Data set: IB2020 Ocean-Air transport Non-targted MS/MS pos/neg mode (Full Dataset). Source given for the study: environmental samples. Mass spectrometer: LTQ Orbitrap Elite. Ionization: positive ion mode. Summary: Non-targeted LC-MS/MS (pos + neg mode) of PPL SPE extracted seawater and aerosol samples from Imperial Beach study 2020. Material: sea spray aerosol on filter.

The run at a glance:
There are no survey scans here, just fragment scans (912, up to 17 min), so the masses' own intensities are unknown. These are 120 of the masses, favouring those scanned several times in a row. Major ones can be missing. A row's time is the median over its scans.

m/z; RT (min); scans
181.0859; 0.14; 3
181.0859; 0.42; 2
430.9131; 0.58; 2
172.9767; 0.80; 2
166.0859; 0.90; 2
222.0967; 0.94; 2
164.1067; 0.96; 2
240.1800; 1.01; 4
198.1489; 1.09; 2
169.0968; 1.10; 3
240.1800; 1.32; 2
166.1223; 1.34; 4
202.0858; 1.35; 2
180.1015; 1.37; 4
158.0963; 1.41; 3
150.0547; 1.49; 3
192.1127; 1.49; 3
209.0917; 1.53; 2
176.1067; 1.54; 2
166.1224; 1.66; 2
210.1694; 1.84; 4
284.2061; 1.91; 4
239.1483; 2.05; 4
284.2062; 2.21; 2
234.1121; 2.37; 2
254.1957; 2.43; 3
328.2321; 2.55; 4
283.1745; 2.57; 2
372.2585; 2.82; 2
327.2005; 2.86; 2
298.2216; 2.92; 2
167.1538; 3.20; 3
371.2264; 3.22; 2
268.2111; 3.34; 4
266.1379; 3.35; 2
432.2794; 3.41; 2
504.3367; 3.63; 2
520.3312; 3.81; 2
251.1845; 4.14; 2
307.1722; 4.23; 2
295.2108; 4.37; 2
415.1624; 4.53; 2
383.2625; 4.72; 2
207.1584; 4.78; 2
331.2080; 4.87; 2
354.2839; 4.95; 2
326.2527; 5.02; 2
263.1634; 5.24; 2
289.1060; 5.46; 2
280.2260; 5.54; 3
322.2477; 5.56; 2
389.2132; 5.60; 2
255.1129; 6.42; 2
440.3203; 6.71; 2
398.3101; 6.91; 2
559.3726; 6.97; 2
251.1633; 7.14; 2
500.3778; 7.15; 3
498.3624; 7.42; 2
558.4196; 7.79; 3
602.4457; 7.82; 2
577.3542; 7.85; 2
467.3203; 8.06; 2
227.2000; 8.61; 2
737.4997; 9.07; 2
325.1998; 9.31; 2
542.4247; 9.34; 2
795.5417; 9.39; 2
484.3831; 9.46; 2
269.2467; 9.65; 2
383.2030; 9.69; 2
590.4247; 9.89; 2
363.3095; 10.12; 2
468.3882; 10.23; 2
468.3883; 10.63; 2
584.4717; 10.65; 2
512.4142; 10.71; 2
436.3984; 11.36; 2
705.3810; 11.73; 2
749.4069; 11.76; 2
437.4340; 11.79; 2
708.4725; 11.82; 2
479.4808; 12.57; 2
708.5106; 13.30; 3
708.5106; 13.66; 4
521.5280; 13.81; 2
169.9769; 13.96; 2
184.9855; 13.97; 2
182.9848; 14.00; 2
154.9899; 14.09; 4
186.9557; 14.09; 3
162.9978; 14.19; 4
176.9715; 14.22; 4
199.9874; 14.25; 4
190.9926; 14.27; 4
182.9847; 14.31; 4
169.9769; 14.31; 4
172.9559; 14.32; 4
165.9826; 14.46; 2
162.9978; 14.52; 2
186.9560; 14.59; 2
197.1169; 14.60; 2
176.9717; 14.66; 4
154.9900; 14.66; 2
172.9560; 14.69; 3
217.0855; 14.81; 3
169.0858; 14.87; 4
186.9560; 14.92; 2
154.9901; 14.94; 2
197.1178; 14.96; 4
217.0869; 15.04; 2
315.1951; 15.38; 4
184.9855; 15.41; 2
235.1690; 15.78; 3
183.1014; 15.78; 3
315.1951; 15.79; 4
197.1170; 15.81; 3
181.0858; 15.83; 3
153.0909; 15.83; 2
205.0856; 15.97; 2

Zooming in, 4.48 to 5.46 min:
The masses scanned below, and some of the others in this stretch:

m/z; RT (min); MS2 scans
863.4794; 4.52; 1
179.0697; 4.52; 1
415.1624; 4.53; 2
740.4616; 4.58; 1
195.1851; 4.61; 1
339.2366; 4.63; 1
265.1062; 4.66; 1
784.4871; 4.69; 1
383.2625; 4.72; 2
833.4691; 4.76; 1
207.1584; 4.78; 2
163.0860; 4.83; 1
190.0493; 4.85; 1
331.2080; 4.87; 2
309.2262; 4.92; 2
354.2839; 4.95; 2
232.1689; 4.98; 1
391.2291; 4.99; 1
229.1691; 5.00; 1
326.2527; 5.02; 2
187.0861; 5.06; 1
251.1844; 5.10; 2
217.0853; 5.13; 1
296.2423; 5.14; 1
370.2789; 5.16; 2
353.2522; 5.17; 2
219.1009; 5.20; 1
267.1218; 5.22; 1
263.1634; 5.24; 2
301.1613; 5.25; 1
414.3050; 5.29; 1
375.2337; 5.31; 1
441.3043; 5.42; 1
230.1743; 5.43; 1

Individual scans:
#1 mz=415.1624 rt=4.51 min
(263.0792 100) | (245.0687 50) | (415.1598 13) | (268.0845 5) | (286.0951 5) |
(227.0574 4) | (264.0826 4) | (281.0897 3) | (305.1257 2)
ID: Reads as metal adduct ion.

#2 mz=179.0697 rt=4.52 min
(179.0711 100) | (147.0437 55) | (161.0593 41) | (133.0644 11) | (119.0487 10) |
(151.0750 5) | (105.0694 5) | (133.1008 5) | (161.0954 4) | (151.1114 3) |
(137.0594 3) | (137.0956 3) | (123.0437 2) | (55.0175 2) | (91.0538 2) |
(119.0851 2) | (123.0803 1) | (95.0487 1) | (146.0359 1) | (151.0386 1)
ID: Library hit: Coniferyl aldehyde; C10H10O3; [M+H]+; C(=CC=O)c1ccc(O)c(OC)c1. Belongs to Benzenoids > Phenols.
Annotated peaks:
  55.0175 C3H3O+
  91.0538 C7H7+ benzyl/tropylium
  95.0487 C6H7O+ (C4H4O2 lost)
  105.0694 C8H9+ (C2H2O3 lost)
  119.0487 C8H7O+ (C2H4O2 lost)
  123.0437 C7H7O2+ from *c1ccc(O)c(OC)c1
  133.0644 C9H9O+ (CH2O2 lost)
  147.0437 C9H7O2+ coumaroyl acylium
  151.0750 C9H11O2+ (CO lost)
  161.0593 C10H9O2+ (H2O lost)
  179.0711 precursor

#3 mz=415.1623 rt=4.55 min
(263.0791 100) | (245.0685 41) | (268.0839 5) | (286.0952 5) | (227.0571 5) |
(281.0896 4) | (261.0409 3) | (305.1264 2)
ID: Reads as metal adduct ion.

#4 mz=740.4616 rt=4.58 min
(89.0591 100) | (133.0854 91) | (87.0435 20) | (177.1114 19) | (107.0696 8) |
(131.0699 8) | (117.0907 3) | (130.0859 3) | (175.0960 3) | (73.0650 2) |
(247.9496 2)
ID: [M+NH4]+ of C32H66O17, probably HO-PEG16-OH, OCCOCCOCCOCCOCCOCCOCCOCCOCCOCCOCCOCCOCCOCCOCCOCCO. Likely class: Organooxygen compounds.
Chance of each structure for C32H66O17 [M+NH4]+:
  HO-PEG16-OH, OCCOCCOCCOCCOCCOCCOCCOCCOCCOCCOCCOCCOCCOCCOCCOCCO (84%)
  not listed (16%)
Annotated peaks:
  87.0435 C4H7O2+
  89.0591 C4H9O2+ from *CCOCCO
  107.0696 C4H11O3+ from *OCCOCCO
  131.0699 C6H11O3+
  133.0854 C6H13O3+ from *CCOCCOCCO
  177.1114 C8H17O4+ from *CCOCCOCCOCCO

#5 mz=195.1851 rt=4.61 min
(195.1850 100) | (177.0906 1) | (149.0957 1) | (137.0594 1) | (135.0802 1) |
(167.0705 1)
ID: Best ion formula, uncertain: C12H23N2+.

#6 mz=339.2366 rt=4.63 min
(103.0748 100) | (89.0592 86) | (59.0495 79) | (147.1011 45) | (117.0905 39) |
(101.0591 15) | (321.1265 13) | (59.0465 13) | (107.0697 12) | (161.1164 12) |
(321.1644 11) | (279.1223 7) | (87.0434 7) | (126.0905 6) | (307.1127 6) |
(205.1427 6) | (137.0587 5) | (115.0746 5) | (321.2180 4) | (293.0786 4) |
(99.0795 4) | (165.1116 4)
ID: Ion C16H35O7+, likely [M+H]+ of C16H34O7; structure open. Likely class: Organooxygen compounds.
Annotated peaks:
  59.0495 C3H7O+
  87.0434 C4H7O2+
  89.0592 C4H9O2+
  99.0795 C6H11O+
  101.0591 C5H9O2+
  103.0748 C5H11O2+
  107.0697 C4H11O3+
  115.0746 C6H11O2+
  117.0905 C6H13O2+
  137.0587 C8H9O2+
  147.1011 C7H15O3+
  161.1164 C8H17O3+
  165.1116 C7H17O4+
  205.1427 C10H21O4+

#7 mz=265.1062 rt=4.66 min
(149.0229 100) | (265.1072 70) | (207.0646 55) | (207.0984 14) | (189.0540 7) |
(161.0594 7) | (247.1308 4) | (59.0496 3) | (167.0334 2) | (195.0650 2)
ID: Ion C14H17O5+, likely [M+H]+ of C14H16O5; structure open.
Annotated peaks:
  149.0229 C8H5O3+
  161.0594 C10H9O2+
  189.0540 C11H9O3+ (C3H8O2 lost)
  207.0646 C11H11O4+ (C3H6O lost)
  265.1072 precursor

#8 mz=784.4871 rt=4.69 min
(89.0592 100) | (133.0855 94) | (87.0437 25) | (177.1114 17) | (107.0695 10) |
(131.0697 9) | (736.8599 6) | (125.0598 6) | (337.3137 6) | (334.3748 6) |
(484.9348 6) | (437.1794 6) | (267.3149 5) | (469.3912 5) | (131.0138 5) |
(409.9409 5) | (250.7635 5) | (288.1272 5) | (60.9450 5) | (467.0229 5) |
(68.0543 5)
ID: [M+NH4]+ of C34H70O18, probably HO-PEG17-OH, OCCOCCOCCOCCOCCOCCOCCOCCOCCOCCOCCOCCOCCOCCOCCOCCOCCO. Likely class: Organooxygen compounds.
Chance of each structure for C34H70O18 [M+NH4]+:
  HO-PEG17-OH, OCCOCCOCCOCCOCCOCCOCCOCCOCCOCCOCCOCCOCCOCCOCCOCCOCCO (85%)
  not listed (15%)
Annotated peaks:
  87.0437 C4H7O2+
  89.0592 C4H9O2+ from *CCOCCO
  107.0695 C4H11O3+ from *OCCOCCO
  125.0598 C7H9O2+
  131.0697 C6H11O3+
  133.0855 C6H13O3+ from *CCOCCOCCO
  177.1114 C8H17O4+ from *CCOCCOCCOCCO
  288.1272 C9H22NO9+

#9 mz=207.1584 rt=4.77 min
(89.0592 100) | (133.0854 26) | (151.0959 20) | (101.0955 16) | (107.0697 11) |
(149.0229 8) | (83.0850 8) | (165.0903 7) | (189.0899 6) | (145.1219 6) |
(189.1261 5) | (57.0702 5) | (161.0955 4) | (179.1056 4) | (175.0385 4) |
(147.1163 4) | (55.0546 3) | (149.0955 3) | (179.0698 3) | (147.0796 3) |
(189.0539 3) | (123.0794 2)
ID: [M+H]+ of C10H22O4; best candidate, uncertain: Triethylene glycol monobutyl ether, CCCCOCCOCCOCCO. Likely class: Organooxygen compounds.
Chance of each structure for C10H22O4 [M+H]+:
  Triethylene glycol monobutyl ether, CCCCOCCOCCOCCO (64%)
  not listed (36%)
Annotated peaks:
  57.0702 C4H9+
  83.0850 C6H11+
  89.0592 C4H9O2+
  101.0955 C6H13O+
  107.0697 C4H11O3+
  133.0854 C6H13O3+ (C4H10O lost)
  145.1219 C8H17O2+ (C2H6O2 lost)
  151.0959 C6H15O4+ (C4H8 lost)

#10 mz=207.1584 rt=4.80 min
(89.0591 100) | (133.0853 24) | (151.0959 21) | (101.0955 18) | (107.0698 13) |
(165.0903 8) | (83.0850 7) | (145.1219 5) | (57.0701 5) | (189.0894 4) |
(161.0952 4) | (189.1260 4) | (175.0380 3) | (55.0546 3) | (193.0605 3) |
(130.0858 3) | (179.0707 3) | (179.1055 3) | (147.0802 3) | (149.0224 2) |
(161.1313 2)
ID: [M+H]+ of C10H22O4; best candidate, uncertain: Triethylene glycol monobutyl ether, CCCCOCCOCCOCCO. Likely class: Organooxygen compounds.
Chance of each structure for C10H22O4 [M+H]+:
  Triethylene glycol monobutyl ether, CCCCOCCOCCOCCO (64%)
  not listed (36%)
Annotated peaks:
  57.0701 C4H9+
  83.0850 C6H11+
  89.0591 C4H9O2+
  101.0955 C6H13O+
  107.0698 C4H11O3+
  133.0853 C6H13O3+ (C4H10O lost)
  145.1219 C8H17O2+ (C2H6O2 lost)
  151.0959 C6H15O4+ (C4H8 lost)

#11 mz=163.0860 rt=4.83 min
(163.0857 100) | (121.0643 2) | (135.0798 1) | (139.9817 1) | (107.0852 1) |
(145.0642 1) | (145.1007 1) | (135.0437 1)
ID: The ion is C9H11N2O+.

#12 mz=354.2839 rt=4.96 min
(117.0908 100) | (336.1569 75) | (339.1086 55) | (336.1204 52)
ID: The ion is C17H40NO6+. This scan alone may not settle the call.

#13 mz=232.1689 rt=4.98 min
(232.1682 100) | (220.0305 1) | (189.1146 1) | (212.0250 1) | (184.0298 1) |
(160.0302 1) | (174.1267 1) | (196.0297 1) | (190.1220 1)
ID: The ion is C15H22NO+. This scan alone may not settle the call.

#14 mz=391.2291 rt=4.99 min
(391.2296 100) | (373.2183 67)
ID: [M+H]+ of C15H30N6O6; best candidate, uncertain: OCCN(CCO)c1nc(N(CCO)CCO)nc(N(CCO)CCO)n1. This scan alone may not settle the call.
Chance of each structure for C15H30N6O6 [M+H]+:
  OCCN(CCO)c1nc(N(CCO)CCO)nc(N(CCO)CCO)n1 (65%)
  not listed (35%)
Annotated peaks:
  373.2183 C15H29N6O5+ (H2O lost)
  391.2296 precursor

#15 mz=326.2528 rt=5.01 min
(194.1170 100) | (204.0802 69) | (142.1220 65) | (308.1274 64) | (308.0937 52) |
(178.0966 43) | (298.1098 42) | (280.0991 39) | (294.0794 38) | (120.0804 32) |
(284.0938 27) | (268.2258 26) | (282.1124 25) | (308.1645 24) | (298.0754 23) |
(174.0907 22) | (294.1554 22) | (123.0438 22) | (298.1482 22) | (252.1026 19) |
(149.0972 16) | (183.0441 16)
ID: Best ion formula, uncertain: C15H36NO6+. Another ion of the same compound would help confirm this.

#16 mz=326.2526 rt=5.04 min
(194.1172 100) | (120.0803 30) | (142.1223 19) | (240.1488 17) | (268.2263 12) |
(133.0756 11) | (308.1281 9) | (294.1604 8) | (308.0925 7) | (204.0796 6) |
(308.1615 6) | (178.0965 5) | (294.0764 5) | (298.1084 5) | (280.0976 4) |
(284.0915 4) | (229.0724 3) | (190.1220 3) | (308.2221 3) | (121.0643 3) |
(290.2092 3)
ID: Best ion formula, uncertain: C15H36NO6+. Another ion of the same compound would help confirm this.

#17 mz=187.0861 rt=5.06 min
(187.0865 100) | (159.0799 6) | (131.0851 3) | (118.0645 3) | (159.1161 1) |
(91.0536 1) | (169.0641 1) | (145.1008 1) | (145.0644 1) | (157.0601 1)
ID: Ion C11H11N2O+, likely [M+H]+ of C11H10N2O; structure open.

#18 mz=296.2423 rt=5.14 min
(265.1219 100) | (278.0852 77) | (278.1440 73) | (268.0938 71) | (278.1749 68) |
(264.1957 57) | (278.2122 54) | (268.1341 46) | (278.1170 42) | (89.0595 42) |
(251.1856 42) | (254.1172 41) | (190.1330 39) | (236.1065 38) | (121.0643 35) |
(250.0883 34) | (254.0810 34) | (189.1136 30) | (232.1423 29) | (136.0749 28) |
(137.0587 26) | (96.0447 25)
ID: The ion is C14H34NO5+. This scan alone may not settle the call.

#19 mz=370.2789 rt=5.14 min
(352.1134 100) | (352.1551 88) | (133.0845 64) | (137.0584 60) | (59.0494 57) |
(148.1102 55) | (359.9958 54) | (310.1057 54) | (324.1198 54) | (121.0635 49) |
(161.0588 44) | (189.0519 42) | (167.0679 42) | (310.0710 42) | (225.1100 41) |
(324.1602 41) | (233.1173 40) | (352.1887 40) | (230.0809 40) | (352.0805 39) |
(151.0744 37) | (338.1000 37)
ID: Best ion formula, uncertain: C17H40NO7+. Another ion of the same compound would help confirm this.

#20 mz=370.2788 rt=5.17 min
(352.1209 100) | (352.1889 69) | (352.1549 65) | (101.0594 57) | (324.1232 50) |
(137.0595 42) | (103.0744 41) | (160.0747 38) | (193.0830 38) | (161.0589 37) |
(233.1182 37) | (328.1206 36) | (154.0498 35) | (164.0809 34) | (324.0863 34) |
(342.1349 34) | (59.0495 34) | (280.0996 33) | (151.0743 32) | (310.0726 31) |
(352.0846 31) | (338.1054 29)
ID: Best ion formula, uncertain: C17H40NO7+. Another ion of the same compound would help confirm this.

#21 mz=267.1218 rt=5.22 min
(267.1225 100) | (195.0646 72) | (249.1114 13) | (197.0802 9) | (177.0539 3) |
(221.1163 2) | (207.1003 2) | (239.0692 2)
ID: Ion C14H19O5+, likely [M+H]+ of C14H18O5; structure open.
Annotated peaks:
  177.0539 C10H9O3+ (C4H10O2 lost)
  195.0646 C10H11O4+ (C4H8O lost)
  197.0802 C10H13O4+ (C4H6O lost)
  249.1114 C14H17O4+ (H2O lost)
  267.1225 precursor

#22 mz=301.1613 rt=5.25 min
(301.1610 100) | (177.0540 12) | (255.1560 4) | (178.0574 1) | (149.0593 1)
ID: Best ion formula, uncertain: C13H26NaO6+. Another ion of the same compound would help confirm this.

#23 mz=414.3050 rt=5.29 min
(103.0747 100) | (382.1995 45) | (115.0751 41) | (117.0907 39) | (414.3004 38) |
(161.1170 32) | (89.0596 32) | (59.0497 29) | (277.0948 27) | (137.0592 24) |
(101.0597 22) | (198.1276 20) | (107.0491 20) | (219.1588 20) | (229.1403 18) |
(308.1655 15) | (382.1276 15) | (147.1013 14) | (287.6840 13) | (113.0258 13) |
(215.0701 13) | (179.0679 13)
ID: The ion is C19H44NO8+. Likely class: Organooxygen compounds. This scan alone may not settle the call.
Annotated peaks:
  59.0497 C3H7O+
  89.0596 C4H9O2+
  101.0597 C5H9O2+
  103.0747 C5H11O2+
  107.0491 C7H7O+
  115.0751 C6H11O2+
  117.0907 C6H13O2+
  137.0592 C8H9O2+
  147.1013 C7H15O3+
  161.1170 C8H17O3+
  198.1276 C14H16N+
  219.1588 C11H23O4+
  414.3004 precursor

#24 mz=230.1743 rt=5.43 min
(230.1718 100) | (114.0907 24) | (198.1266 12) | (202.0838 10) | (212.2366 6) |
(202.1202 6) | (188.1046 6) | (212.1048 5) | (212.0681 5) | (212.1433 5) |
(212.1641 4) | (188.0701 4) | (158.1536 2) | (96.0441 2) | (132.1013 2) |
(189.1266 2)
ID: Ion C12H24NO3+, likely [M+H]+ of C12H23NO3; structure open.

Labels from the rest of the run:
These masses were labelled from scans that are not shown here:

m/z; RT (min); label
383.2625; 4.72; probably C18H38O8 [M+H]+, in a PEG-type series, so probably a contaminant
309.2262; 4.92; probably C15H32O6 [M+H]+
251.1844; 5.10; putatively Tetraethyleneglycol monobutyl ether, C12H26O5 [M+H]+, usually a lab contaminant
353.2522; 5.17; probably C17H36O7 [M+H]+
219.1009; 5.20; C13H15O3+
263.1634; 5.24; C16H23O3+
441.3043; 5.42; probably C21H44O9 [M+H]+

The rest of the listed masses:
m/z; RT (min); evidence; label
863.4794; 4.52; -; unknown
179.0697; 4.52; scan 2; putatively Coniferyl aldehyde, C10H10O3 [M+H]+
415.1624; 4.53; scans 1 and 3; probably a metal adduct ion
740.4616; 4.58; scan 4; likely HO-PEG16-OH, C32H66O17 [M+NH4]+, usually a lab contaminant
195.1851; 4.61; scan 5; tentatively C12H23N2+
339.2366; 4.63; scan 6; probably C16H34O7 [M+H]+, in a PEG-type series, so probably a contaminant
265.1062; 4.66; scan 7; probably C14H16O5 [M+H]+
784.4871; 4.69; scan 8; likely HO-PEG17-OH, C34H70O18 [M+NH4]+, usually a lab contaminant
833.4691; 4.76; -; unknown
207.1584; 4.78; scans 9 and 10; tentatively Triethylene glycol monobutyl ether, C10H22O4 [M+H]+, usually a lab contaminant
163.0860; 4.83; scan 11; probably C9H11N2O+
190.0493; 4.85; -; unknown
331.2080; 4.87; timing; probably [M+Na]+ of the molecule that gives 309.2262 (C15H32O6)
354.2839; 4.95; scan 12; probably C17H40NO6+
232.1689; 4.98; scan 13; probably C15H22NO+
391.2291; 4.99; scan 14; tentatively OCCN(CCO)c1nc(N(CCO)CCO)nc(N(CCO)CCO)n1, C15H30N6O6 [M+H]+, usually a lab contaminant
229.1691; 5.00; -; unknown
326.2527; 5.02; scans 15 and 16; tentatively C15H36NO6+
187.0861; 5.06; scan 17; probably C11H10N2O [M+H]+
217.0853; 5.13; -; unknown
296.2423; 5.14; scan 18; probably C14H34NO5+
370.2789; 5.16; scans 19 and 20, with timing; probably [M+NH4]+ of the molecule that gives 353.2522 (C17H36O7)
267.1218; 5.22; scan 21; probably C14H18O5 [M+H]+
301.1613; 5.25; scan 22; tentatively C13H26NaO6+
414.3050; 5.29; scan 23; probably C19H44NO8+
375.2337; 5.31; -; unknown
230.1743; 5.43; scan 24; probably C12H23NO3 [M+H]+

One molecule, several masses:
- At 4.92 min, 2 masses probably come from one molecule, C15H32O6: 309.2262 [M+H]+ and 331.2080 [M+Na]+.
- At 5.17 min, 2 masses probably come from one molecule, C17H36O7: 353.2522 [M+H]+ and 370.2789 [M+NH4]+.